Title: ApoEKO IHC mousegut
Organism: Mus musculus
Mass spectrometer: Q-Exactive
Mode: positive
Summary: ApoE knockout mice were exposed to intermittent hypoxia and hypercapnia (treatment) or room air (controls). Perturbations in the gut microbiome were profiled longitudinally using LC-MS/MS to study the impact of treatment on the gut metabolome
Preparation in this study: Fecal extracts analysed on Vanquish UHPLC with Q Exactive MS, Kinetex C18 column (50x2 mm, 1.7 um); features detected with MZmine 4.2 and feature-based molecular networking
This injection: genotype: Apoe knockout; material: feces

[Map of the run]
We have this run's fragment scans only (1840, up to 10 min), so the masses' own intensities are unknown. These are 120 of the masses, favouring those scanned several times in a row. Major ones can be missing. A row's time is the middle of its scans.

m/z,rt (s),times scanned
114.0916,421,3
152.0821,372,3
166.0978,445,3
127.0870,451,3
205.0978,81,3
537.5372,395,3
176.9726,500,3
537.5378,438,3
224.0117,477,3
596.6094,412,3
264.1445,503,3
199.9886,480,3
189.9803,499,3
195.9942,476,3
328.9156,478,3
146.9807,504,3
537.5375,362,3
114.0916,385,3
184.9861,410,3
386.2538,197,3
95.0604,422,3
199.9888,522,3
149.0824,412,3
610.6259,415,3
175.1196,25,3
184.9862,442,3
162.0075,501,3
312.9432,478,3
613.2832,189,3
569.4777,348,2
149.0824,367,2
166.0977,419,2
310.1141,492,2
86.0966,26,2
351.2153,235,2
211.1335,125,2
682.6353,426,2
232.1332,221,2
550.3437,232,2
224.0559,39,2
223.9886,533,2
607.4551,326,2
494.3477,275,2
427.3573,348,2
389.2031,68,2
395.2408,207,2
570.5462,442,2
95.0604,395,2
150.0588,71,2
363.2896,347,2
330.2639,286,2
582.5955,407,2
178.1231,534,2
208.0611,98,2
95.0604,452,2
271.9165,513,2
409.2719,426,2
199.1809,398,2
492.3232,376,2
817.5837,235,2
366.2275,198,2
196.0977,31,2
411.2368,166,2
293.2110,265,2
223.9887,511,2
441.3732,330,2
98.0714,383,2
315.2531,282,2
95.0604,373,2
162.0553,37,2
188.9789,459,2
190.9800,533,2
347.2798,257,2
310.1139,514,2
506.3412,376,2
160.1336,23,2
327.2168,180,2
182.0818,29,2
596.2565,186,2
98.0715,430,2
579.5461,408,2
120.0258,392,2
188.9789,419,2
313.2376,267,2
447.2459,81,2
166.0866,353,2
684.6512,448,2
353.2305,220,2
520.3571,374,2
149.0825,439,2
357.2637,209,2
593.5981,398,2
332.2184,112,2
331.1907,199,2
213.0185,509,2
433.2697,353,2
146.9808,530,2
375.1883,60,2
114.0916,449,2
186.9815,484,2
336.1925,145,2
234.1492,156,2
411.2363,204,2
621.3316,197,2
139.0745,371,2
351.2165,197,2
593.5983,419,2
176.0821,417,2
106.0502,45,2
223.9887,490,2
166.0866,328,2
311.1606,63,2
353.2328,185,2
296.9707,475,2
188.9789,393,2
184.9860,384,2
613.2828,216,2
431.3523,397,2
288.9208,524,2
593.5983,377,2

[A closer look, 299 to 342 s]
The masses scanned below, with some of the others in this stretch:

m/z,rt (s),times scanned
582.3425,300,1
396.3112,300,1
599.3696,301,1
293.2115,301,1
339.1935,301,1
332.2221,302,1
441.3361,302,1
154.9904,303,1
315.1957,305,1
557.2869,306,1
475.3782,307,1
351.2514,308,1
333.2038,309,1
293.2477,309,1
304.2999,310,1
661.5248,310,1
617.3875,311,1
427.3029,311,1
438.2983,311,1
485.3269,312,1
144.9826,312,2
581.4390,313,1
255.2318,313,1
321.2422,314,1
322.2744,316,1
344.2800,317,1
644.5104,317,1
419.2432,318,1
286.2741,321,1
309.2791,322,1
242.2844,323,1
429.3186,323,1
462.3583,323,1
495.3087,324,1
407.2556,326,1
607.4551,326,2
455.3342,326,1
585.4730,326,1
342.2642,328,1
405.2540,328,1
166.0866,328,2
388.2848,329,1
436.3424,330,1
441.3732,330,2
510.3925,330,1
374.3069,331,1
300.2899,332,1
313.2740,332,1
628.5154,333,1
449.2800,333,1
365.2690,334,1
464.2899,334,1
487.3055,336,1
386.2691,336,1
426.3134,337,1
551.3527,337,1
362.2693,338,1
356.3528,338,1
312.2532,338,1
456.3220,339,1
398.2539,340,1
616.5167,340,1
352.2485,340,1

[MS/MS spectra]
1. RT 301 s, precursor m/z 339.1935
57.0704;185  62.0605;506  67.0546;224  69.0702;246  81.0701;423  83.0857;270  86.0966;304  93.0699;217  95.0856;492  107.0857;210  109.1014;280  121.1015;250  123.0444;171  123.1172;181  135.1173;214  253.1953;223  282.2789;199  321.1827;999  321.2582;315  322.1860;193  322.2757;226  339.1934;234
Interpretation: Losses from the precursor: H2O to 321.1827. Low-mass fragments fit 135.1173 C10H15+, 123.1172 C9H15+, 123.0444 C7H7O2+, 109.1014 C8H13+, 107.0857 C8H11+, 95.0856 C7H11+, 93.0699 C7H9+, 86.0966 C5H12N+, 83.0857 C6H11+, 81.0701 C6H9+, 69.0702 C5H9+, 67.0546 C5H7+, 62.0605 C2H8NO+, 57.0704 C4H9+. Commonly read as 86.0966 (leucine or isoleucine immonium), though other structures fit.

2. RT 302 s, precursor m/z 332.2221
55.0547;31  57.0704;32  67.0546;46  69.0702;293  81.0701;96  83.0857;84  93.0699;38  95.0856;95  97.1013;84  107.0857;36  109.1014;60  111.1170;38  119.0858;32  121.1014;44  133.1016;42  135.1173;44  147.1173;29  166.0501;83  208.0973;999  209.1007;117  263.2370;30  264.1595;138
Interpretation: Best ion formula, uncertain: C20H30NO3+. The call may need more than this one scan.
Annotated peaks: 67.0546 = C5H7+; 69.0702 = C5H9+; 81.0701 = C6H9+; 83.0857 = C6H11+; 95.0856 = C7H11+; 97.1013 = C7H13+; 109.1014 = C8H13+; 133.1016 = C10H13+; 135.1173 = C10H15+; 166.0501 = C8H8NO3+; 208.0973 = C11H14NO3+; 264.1595 = C15H22NO3+ loss of C5H8

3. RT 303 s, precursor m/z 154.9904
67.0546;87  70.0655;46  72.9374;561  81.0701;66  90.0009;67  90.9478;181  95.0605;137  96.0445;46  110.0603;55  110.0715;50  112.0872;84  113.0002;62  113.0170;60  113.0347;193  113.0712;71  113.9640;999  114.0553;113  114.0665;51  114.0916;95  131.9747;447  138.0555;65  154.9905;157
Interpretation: Reads as iron adduct ion (FeC4H7N2O+).

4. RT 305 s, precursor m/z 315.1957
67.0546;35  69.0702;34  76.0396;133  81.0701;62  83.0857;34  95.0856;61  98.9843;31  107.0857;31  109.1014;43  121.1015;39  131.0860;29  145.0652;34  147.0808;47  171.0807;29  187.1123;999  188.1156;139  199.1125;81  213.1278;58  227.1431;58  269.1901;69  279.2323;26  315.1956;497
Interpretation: Tentatively CC(C)c1ccc2c(c1)C(=O)CC1C(C)(C(=O)O)CCCC21C (C20H26O3, [M+H]+). Likely class: Prenol lipids.
Annotated peaks: 81.0701 = C6H9+; 95.0856 = C7H11+; 109.1014 = C8H13+; 147.0808 = C10H11O+; 187.1123 = C13H15O+; 199.1125 = C14H15O+; 213.1278 = C15H17O+; 227.1431 = C16H19O+ loss of C4H8O2; 269.1901 = C19H25O+ loss of CH2O2; 315.1956 = C20H27O3+ (precursor)
Structure candidates for C20H26O3 [M+H]+, most likely first: 0.65 CC(C)c1ccc2c(c1)C(=O)CC1C(C)(C(=O)O)CCCC21C; 0.06 CC(C)c1ccc2c(c1)C(=O)CC1C(C)(C)CCCC21C(=O)O; 0.05 CC(C)c1ccc2c(c1)C(=O)CC1C(C)(OC=O)CCCC21C; 0.04 CC(C)c1ccc2c(c1)CC(=O)C1C(C)(C(=O)O)CCCC21C; 0.04 CC(C)c1ccc2c(c1)C(=O)CC1(C)C(C(=O)O)CCCC21C; 0.16 not listed

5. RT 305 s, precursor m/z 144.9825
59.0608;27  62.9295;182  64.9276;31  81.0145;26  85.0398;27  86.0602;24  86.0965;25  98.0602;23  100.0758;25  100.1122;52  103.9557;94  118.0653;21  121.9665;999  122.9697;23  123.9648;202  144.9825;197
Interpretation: Reads as inorganic or metal-containing ion.

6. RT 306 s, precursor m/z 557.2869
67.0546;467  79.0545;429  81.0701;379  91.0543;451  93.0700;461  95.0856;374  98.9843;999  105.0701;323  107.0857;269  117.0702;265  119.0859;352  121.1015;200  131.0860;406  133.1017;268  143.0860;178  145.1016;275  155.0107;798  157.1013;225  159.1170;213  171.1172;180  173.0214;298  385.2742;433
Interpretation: A weak lead: LPG 22:6, C28H45O9P, [M+H]+.
Annotated peaks: 67.0546 = C5H7+; 79.0545 = C6H7+; 81.0701 = C6H9+; 91.0543 = C7H7+; 93.0700 = C7H9+; 95.0856 = C7H11+; 98.9843 = H4O4P+; 105.0701 = C8H9+; 107.0857 = C8H11+; 117.0702 = C9H9+; 119.0859 = C9H11+; 131.0860 = C10H11+; 133.1017 = C10H13+; 143.0860 = C11H11+; 145.1016 = C11H13+; 155.0107 = C3H8O5P+; 157.1013 = C12H13+; 159.1170 = C12H15+; 171.1172 = C13H15+; 173.0214 = C3H10O6P+; 385.2742 = C25H37O3+

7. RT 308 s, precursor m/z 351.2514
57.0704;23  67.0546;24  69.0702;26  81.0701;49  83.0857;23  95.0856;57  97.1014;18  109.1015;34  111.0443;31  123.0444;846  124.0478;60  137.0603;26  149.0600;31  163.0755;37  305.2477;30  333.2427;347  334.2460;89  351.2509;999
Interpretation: Ion C19H36NaO4+, likely [M+Na]+ of C19H36O4; structure open. Another ion of the same compound would help confirm this.
Annotated peaks: 81.0701 = C6H9+; 95.0856 = C7H11+; 109.1015 = C8H13+; 123.0444 = C7H7O2+; 351.2509 = C19H36NaO4+ (precursor)

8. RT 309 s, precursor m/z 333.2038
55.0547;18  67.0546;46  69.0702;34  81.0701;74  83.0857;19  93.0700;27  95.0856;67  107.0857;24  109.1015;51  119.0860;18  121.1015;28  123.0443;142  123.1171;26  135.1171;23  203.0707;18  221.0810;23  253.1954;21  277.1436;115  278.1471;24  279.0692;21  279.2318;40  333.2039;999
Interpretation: Best ion formula, uncertain: C18H30NaO4+.
Annotated peaks: 55.0547 = C4H7+; 67.0546 = C5H7+; 69.0702 = C5H9+; 81.0701 = C6H9+; 83.0857 = C6H11+; 93.0700 = C7H9+; 95.0856 = C7H11+; 107.0857 = C8H11+; 109.1015 = C8H13+; 119.0860 = C9H11+; 123.0443 = C7H7O2+; 123.1171 = C9H15+; 135.1171 = C10H15+; 333.2039 = C18H30NaO4+ (precursor)

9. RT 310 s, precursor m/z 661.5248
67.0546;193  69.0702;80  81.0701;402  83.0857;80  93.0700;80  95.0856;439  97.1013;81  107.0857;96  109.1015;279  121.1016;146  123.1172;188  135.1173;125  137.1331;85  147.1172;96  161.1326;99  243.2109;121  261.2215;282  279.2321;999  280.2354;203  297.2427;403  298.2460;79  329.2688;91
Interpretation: Tentative formulas, best first: C37H73O9+ 0.87. If right, neutral C37H72O9, [M+H]+. If C37H73O9+: peaks explained: 329.2688 C19H37O4+, 297.2427 C18H33O3+, 279.2321 C18H31O2+, 261.2215 C18H29O+, 243.2109 C18H27+, 161.1326 C12H17+, 147.1172 C11H15+, 137.1331 C10H17+, 135.1173 C10H15+, 123.1172 C9H15+, 109.1015 C8H13+, 107.0857 C8H11+, 97.1013 C7H13+, 95.0856 C7H11+, 93.0700 C7H9+, 83.0857 C6H11+, 81.0701 C6H9+, 69.0702 C5H9+, 67.0546 C5H7+.

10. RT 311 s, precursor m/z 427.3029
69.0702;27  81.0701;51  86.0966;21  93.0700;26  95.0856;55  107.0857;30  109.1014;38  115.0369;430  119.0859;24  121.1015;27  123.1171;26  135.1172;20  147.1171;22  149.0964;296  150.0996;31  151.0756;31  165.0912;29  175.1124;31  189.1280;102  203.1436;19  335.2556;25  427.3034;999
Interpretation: Best ion formula, uncertain: C22H44NaO6+.
Annotated peaks: 69.0702 = C5H9+; 81.0701 = C6H9+; 93.0700 = C7H9+; 95.0856 = C7H11+; 107.0857 = C8H11+; 109.1014 = C8H13+; 115.0369 = C3H8NaO3+; 119.0859 = C9H11+; 123.1171 = C9H15+; 135.1172 = C10H15+; 147.1171 = C11H15+; 149.0964 = C10H13O+; 151.0756 = C9H11O2+; 165.0912 = C10H13O2+; 175.1124 = C12H15O+; 189.1280 = C13H17O+; 203.1436 = C14H19O+; 335.2556 = C19H36NaO3+ loss of C3H8O3; 427.3034 = C22H44NaO6+ (precursor)

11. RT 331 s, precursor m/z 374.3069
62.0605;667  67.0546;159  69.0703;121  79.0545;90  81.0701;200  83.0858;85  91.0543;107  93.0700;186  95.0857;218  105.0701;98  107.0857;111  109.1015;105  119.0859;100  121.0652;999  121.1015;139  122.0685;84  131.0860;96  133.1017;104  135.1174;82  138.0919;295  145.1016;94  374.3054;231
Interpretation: Level 3: NAE 22:5 | C24H39NO2 | [M+H]+. The chain is known only by its carbons and double bonds.
Annotated peaks: 62.0605 = C2H8NO+; 67.0546 = C5H7+; 69.0703 = C5H9+; 79.0545 = C6H7+; 81.0701 = C6H9+; 83.0858 = C6H11+; 91.0543 = C7H7+; 93.0700 = C7H9+; 95.0857 = C7H11+; 105.0701 = C8H9+; 107.0857 = C8H11+; 109.1015 = C8H13+; 119.0859 = C9H11+; 121.0652 = C8H9O+; 131.0860 = C10H11+; 133.1017 = C10H13+; 135.1174 = C10H15+; 138.0919 = C8H12NO+; 145.1016 = C11H13+; 374.3054 = C24H40NO2+ (precursor)

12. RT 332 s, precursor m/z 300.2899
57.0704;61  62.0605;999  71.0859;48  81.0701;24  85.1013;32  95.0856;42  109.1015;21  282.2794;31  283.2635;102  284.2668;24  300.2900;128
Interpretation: [M+H]+ of Palmitoylethanolamide (C18H37NO2); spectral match. CCCCCCCCCCCCCCCC(=O)NCCO Lipid shorthand: NAE 16:0. Branching and double-bond position are not determined by this spectrum.
Annotated peaks: 57.0704 = C4H9+; 62.0605 = C2H8NO+; 71.0859 = C5H11+; 81.0701 = C6H9+; 85.1013 = C6H13+; 95.0856 = C7H11+; 109.1015 = C8H13+; 282.2794 = C18H36NO+ loss of H2O; 283.2635 = C18H35O2+ loss of NH3; 300.2900 = C18H38NO2+ (precursor)

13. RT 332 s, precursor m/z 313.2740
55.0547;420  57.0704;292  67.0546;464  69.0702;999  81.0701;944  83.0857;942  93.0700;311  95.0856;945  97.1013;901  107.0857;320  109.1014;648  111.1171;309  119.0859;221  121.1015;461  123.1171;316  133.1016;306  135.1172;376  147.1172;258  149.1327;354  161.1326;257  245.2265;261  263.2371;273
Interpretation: Ion formula C19H37O3+; adduct and structure open. Likely class: Fatty Acyls.
Annotated peaks: 55.0547 = C4H7+; 57.0704 = C4H9+; 67.0546 = C5H7+; 69.0702 = C5H9+; 81.0701 = C6H9+; 83.0857 = C6H11+; 93.0700 = C7H9+; 95.0856 = C7H11+; 97.1013 = C7H13+; 107.0857 = C8H11+; 109.1014 = C8H13+; 111.1171 = C8H15+; 119.0859 = C9H11+; 123.1171 = C9H15+; 133.1016 = C10H13+; 135.1172 = C10H15+; 147.1172 = C11H15+; 149.1327 = C11H17+; 161.1326 = C12H17+; 245.2265 = C18H29+; 263.2371 = C18H31O+

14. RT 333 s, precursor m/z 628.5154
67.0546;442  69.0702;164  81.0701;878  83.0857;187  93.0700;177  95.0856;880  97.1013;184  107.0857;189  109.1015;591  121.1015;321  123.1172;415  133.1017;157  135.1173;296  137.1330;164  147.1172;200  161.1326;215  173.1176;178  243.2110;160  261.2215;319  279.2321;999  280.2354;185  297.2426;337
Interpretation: Ion C36H70NO7+, likely [M+NH4]+ of C36H66O7; structure open.
Annotated peaks: 67.0546 = C5H7+; 69.0702 = C5H9+; 81.0701 = C6H9+; 83.0857 = C6H11+; 93.0700 = C7H9+; 95.0856 = C7H11+; 97.1013 = C7H13+; 107.0857 = C8H11+; 109.1015 = C8H13+; 123.1172 = C9H15+; 133.1017 = C10H13+; 135.1173 = C10H15+; 137.1330 = C10H17+; 147.1172 = C11H15+; 161.1326 = C12H17+; 173.1176 = C9H17O3+; 243.2110 = C18H27+; 261.2215 = C18H29O+; 279.2321 = C18H31O2+; 297.2426 = C18H33O3+

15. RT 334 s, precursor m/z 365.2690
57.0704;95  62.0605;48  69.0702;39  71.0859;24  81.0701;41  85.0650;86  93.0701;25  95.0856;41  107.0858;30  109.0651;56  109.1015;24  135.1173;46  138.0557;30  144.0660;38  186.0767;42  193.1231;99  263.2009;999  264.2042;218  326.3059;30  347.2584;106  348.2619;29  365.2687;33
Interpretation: Ion formula C22H37O4+; adduct and structure open.
Annotated peaks: 57.0704 = C4H9+; 81.0701 = C6H9+; 85.0650 = C5H9O+; 95.0856 = C7H11+; 109.0651 = C7H9O+; 135.1173 = C10H15+; 193.1231 = C12H17O2+; 263.2009 = C17H27O2+; 347.2584 = C22H35O3+ loss of H2O; 365.2687 = C22H37O4+ (precursor)

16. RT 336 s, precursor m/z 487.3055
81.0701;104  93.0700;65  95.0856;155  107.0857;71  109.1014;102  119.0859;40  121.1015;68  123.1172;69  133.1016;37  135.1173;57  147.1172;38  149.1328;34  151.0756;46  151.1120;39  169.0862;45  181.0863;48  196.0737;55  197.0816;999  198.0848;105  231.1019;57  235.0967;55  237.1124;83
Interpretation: Ion formula C29H43O6+; adduct and structure open.
Annotated peaks: 81.0701 = C6H9+; 93.0700 = C7H9+; 95.0856 = C7H11+; 107.0857 = C8H11+; 109.1014 = C8H13+; 119.0859 = C9H11+; 123.1172 = C9H15+; 135.1173 = C10H15+; 151.0756 = C9H11O2+; 169.0862 = C9H13O3+; 181.0863 = C10H13O3+; 197.0816 = C10H13O4+; 231.1019 = C14H15O3+; 235.0967 = C13H15O4+; 237.1124 = C13H17O4+

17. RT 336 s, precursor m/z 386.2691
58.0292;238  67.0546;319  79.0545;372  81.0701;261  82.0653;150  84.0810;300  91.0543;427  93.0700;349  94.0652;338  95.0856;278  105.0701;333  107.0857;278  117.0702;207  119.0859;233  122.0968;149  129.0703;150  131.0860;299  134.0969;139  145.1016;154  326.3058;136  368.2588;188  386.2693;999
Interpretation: Ion formula C24H36NO3+; adduct and structure open.
Annotated peaks: 58.0292 = C2H4NO+; 67.0546 = C5H7+; 79.0545 = C6H7+; 81.0701 = C6H9+; 82.0653 = C5H8N+; 84.0810 = C5H10N+; 91.0543 = C7H7+; 93.0700 = C7H9+; 94.0652 = C6H8N+; 95.0856 = C7H11+; 105.0701 = C8H9+; 107.0857 = C8H11+; 117.0702 = C9H9+; 119.0859 = C9H11+; 122.0968 = C8H12N+; 129.0703 = C10H9+; 131.0860 = C10H11+; 134.0969 = C9H12N+; 145.1016 = C11H13+; 368.2588 = C24H34NO2+ loss of H2O; 386.2693 = C24H36NO3+ (precursor)

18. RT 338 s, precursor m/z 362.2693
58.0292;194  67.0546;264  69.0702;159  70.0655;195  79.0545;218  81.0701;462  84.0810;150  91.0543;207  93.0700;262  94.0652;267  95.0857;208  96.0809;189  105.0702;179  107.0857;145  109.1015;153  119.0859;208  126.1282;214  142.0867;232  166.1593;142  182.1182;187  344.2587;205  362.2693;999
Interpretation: Ion formula C22H36NO3+; adduct and structure open.
Annotated peaks: 58.0292 = C2H4NO+; 67.0546 = C5H7+; 69.0702 = C5H9+; 70.0655 = C4H8N+; 79.0545 = C6H7+; 81.0701 = C6H9+; 84.0810 = C5H10N+; 91.0543 = C7H7+; 93.0700 = C7H9+; 94.0652 = C6H8N+; 95.0857 = C7H11+; 96.0809 = C6H10N+; 105.0702 = C8H9+; 107.0857 = C8H11+; 109.1015 = C8H13+; 119.0859 = C9H11+; 126.1282 = C8H16N+; 142.0867 = C7H12NO2+; 166.1593 = C11H20N+; 182.1182 = C10H16NO2+; 344.2587 = C22H34NO2+ loss of H2O; 362.2693 = C22H36NO3+ (precursor)

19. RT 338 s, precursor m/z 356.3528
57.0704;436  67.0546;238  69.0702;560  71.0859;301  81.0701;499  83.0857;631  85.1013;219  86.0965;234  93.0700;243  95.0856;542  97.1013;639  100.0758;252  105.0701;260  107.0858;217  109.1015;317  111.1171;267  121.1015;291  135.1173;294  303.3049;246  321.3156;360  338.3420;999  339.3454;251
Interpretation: Ion C22H46NO2+, likely [M+H]+ of C22H45NO2; structure open. Likely class: Fatty Acyls.
Annotated peaks: 57.0704 = C4H9+; 67.0546 = C5H7+; 69.0702 = C5H9+; 71.0859 = C5H11+; 81.0701 = C6H9+; 83.0857 = C6H11+; 85.1013 = C6H13+; 86.0965 = C5H12N+; 93.0700 = C7H9+; 95.0856 = C7H11+; 97.1013 = C7H13+; 100.0758 = C5H10NO+; 105.0701 = C8H9+; 107.0858 = C8H11+; 109.1015 = C8H13+; 111.1171 = C8H15+; 135.1173 = C10H15+; 303.3049 = C22H39+ loss of 2 H2O + NH3; 321.3156 = C22H41O+ loss of H2O + NH3; 338.3420 = C22H44NO+ loss of H2O

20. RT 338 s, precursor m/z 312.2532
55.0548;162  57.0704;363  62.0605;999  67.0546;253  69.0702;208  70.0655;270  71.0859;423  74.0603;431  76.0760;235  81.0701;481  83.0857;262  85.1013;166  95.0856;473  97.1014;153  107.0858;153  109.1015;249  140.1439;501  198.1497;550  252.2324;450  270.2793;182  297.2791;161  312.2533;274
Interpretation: Best ion formula, uncertain: C18H34NO3+.
Annotated peaks: 55.0548 = C4H7+; 57.0704 = C4H9+; 62.0605 = C2H8NO+; 67.0546 = C5H7+; 69.0702 = C5H9+; 70.0655 = C4H8N+; 71.0859 = C5H11+; 74.0603 = C3H8NO+; 76.0760 = C3H10NO+; 81.0701 = C6H9+; 83.0857 = C6H11+; 85.1013 = C6H13+; 95.0856 = C7H11+; 97.1014 = C7H13+; 107.0858 = C8H11+; 109.1015 = C8H13+; 140.1439 = C9H18N+; 198.1497 = C11H20NO2+; 252.2324 = C16H30NO+ loss of C2H4O2; 312.2533 = C18H34NO3+ (precursor)

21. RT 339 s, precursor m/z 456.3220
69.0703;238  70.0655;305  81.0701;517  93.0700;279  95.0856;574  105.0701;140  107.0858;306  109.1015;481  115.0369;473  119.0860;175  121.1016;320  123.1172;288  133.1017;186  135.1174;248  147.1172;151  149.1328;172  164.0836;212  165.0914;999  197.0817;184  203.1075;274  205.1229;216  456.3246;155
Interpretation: Level 4: C27H41N3O3 | [M+H]+.
Annotated peaks: 69.0703 = C5H9+; 70.0655 = C4H8N+; 81.0701 = C6H9+; 93.0700 = C7H9+; 95.0856 = C7H11+; 105.0701 = C8H9+; 107.0858 = C8H11+; 109.1015 = C8H13+; 119.0860 = C9H11+; 123.1172 = C9H15+; 133.1017 = C10H13+; 135.1174 = C10H15+; 147.1172 = C11H15+; 149.1328 = C11H17+; 164.0836 = C10H12O2+•; 165.0914 = C10H13O2+; 203.1075 = C13H15O2+; 205.1229 = C13H17O2+; 456.3246 = C27H42N3O3+ (precursor)

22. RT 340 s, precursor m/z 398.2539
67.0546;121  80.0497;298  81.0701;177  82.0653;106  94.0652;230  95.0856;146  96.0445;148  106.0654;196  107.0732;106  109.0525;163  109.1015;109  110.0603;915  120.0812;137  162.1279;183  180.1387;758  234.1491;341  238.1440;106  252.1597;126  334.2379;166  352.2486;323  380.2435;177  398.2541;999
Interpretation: Ion formula C21H36NO6+; adduct and structure open.
Annotated peaks: 67.0546 = C5H7+; 80.0497 = C5H6N+; 81.0701 = C6H9+; 82.0653 = C5H8N+; 94.0652 = C6H8N+; 95.0856 = C7H11+; 96.0445 = C5H6NO+; 106.0654 = C7H8N+; 107.0732 = C7H9N+•; 109.0525 = C6H7NO+•; 109.1015 = C8H13+; 110.0603 = C6H8NO+; 120.0812 = C8H10N+; 162.1279 = C11H16N+; 180.1387 = C11H18NO+; 234.1491 = C14H20NO2+; 238.1440 = C13H20NO3+; 252.1597 = C14H22NO3+; 334.2379 = C20H32NO3+ loss of CH2O2 + H2O; 352.2486 = C20H34NO4+ loss of CH2O2; 380.2435 = C21H34NO5+ loss of H2O; 398.2541 = C21H36NO6+ (precursor)

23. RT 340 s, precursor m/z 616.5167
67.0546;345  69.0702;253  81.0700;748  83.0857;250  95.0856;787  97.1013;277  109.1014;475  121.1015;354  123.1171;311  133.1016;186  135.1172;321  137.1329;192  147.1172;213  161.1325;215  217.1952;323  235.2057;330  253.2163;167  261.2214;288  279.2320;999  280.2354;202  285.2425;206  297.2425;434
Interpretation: Ion C35H70NO7+, likely [M+NH4]+ of C35H66O7; structure open. Likely class: Fatty Acyls.
Annotated peaks: 67.0546 = C5H7+; 69.0702 = C5H9+; 81.0700 = C6H9+; 83.0857 = C6H11+; 95.0856 = C7H11+; 97.1013 = C7H13+; 109.1014 = C8H13+; 123.1171 = C9H15+; 133.1016 = C10H13+; 135.1172 = C10H15+; 137.1329 = C10H17+; 147.1172 = C11H15+; 161.1325 = C12H17+; 217.1952 = C16H25+; 235.2057 = C16H27O+; 253.2163 = C16H29O2+; 261.2214 = C18H29O+; 279.2320 = C18H31O2+; 285.2425 = C17H33O3+; 297.2425 = C18H33O3+

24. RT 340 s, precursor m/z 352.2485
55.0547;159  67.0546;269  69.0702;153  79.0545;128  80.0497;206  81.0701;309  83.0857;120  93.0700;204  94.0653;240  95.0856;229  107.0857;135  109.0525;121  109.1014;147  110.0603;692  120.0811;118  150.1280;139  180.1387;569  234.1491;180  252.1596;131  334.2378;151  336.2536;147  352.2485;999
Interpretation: Ion formula C20H34NO4+; adduct and structure open.
Annotated peaks: 55.0547 = C4H7+; 67.0546 = C5H7+; 69.0702 = C5H9+; 79.0545 = C6H7+; 80.0497 = C5H6N+; 81.0701 = C6H9+; 83.0857 = C6H11+; 93.0700 = C7H9+; 94.0653 = C6H8N+; 95.0856 = C7H11+; 107.0857 = C8H11+; 109.0525 = C6H7NO+•; 109.1014 = C8H13+; 110.0603 = C6H8NO+; 120.0811 = C8H10N+; 150.1280 = C10H16N+; 180.1387 = C11H18NO+; 234.1491 = C14H20NO2+; 252.1596 = C14H22NO3+; 334.2378 = C20H32NO3+ loss of H2O; 352.2485 = C20H34NO4+ (precursor)

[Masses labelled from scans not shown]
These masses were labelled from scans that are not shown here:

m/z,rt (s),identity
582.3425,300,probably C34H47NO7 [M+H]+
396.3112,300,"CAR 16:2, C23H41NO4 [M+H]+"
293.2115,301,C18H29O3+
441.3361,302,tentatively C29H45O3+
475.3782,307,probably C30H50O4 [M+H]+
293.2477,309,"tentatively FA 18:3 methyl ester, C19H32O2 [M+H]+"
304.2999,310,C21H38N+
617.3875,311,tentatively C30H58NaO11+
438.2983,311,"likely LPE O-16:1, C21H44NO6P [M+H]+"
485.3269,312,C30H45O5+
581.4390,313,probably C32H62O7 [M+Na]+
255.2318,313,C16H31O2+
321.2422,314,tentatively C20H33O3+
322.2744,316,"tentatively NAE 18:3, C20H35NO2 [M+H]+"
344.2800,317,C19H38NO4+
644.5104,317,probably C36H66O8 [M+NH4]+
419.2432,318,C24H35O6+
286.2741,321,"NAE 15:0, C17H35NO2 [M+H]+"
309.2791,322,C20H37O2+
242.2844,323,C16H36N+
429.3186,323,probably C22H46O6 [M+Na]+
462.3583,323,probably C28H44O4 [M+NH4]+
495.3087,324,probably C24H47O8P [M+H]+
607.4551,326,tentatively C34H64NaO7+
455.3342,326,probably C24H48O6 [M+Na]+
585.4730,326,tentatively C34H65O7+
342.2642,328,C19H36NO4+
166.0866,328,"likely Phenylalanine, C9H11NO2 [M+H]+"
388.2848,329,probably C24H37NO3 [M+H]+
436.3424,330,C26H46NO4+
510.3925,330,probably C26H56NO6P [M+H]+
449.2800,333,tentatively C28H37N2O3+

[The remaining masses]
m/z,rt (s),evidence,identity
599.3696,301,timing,probably [M+NH4]+ of the molecule that gives 582.3425 (C34H47NO7)
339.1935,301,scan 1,not assigned
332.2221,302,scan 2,tentatively C20H30NO3+
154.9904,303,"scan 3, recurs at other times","probably an iron adduct ion (perhaps background, or a peak's tail)"
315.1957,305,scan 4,"tentatively CC(C)c1ccc2c(c1)C(=O)CC1C(C)(C(=O)O)CCCC21C, C20H26O3 [M+H]+"
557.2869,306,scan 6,"tentatively LPG 22:6, C28H45O9P [M+H]+"
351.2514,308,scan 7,probably C19H36O4 [M+Na]+
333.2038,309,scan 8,tentatively C18H30NaO4+
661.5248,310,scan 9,not assigned
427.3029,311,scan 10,tentatively C22H44NaO6+
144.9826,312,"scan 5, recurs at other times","probably an inorganic or metal-containing ion (perhaps background, or a peak's tail)"
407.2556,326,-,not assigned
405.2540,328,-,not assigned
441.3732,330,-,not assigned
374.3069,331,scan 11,"NAE 22:5, C24H39NO2 [M+H]+"
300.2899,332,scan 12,"putatively Palmitoylethanolamide or an isomer, C18H37NO2 [M+H]+"
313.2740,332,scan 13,C19H37O3+
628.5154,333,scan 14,probably C36H66O7 [M+NH4]+
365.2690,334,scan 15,C22H37O4+
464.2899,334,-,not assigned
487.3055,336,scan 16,C29H43O6+
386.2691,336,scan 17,C24H36NO3+
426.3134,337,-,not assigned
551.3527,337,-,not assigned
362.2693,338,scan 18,C22H36NO3+
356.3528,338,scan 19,probably C22H45NO2 [M+H]+
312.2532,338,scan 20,tentatively C18H34NO3+
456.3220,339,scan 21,probably C27H41N3O3 [M+H]+
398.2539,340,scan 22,C21H36NO6+
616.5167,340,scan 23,probably C35H66O7 [M+NH4]+
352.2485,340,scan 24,C20H34NO4+

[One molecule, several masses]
- At 300 s, 2 masses probably come from one molecule, C34H47NO7: 582.3425 [M+H]+ and 599.3696 [M+NH4]+.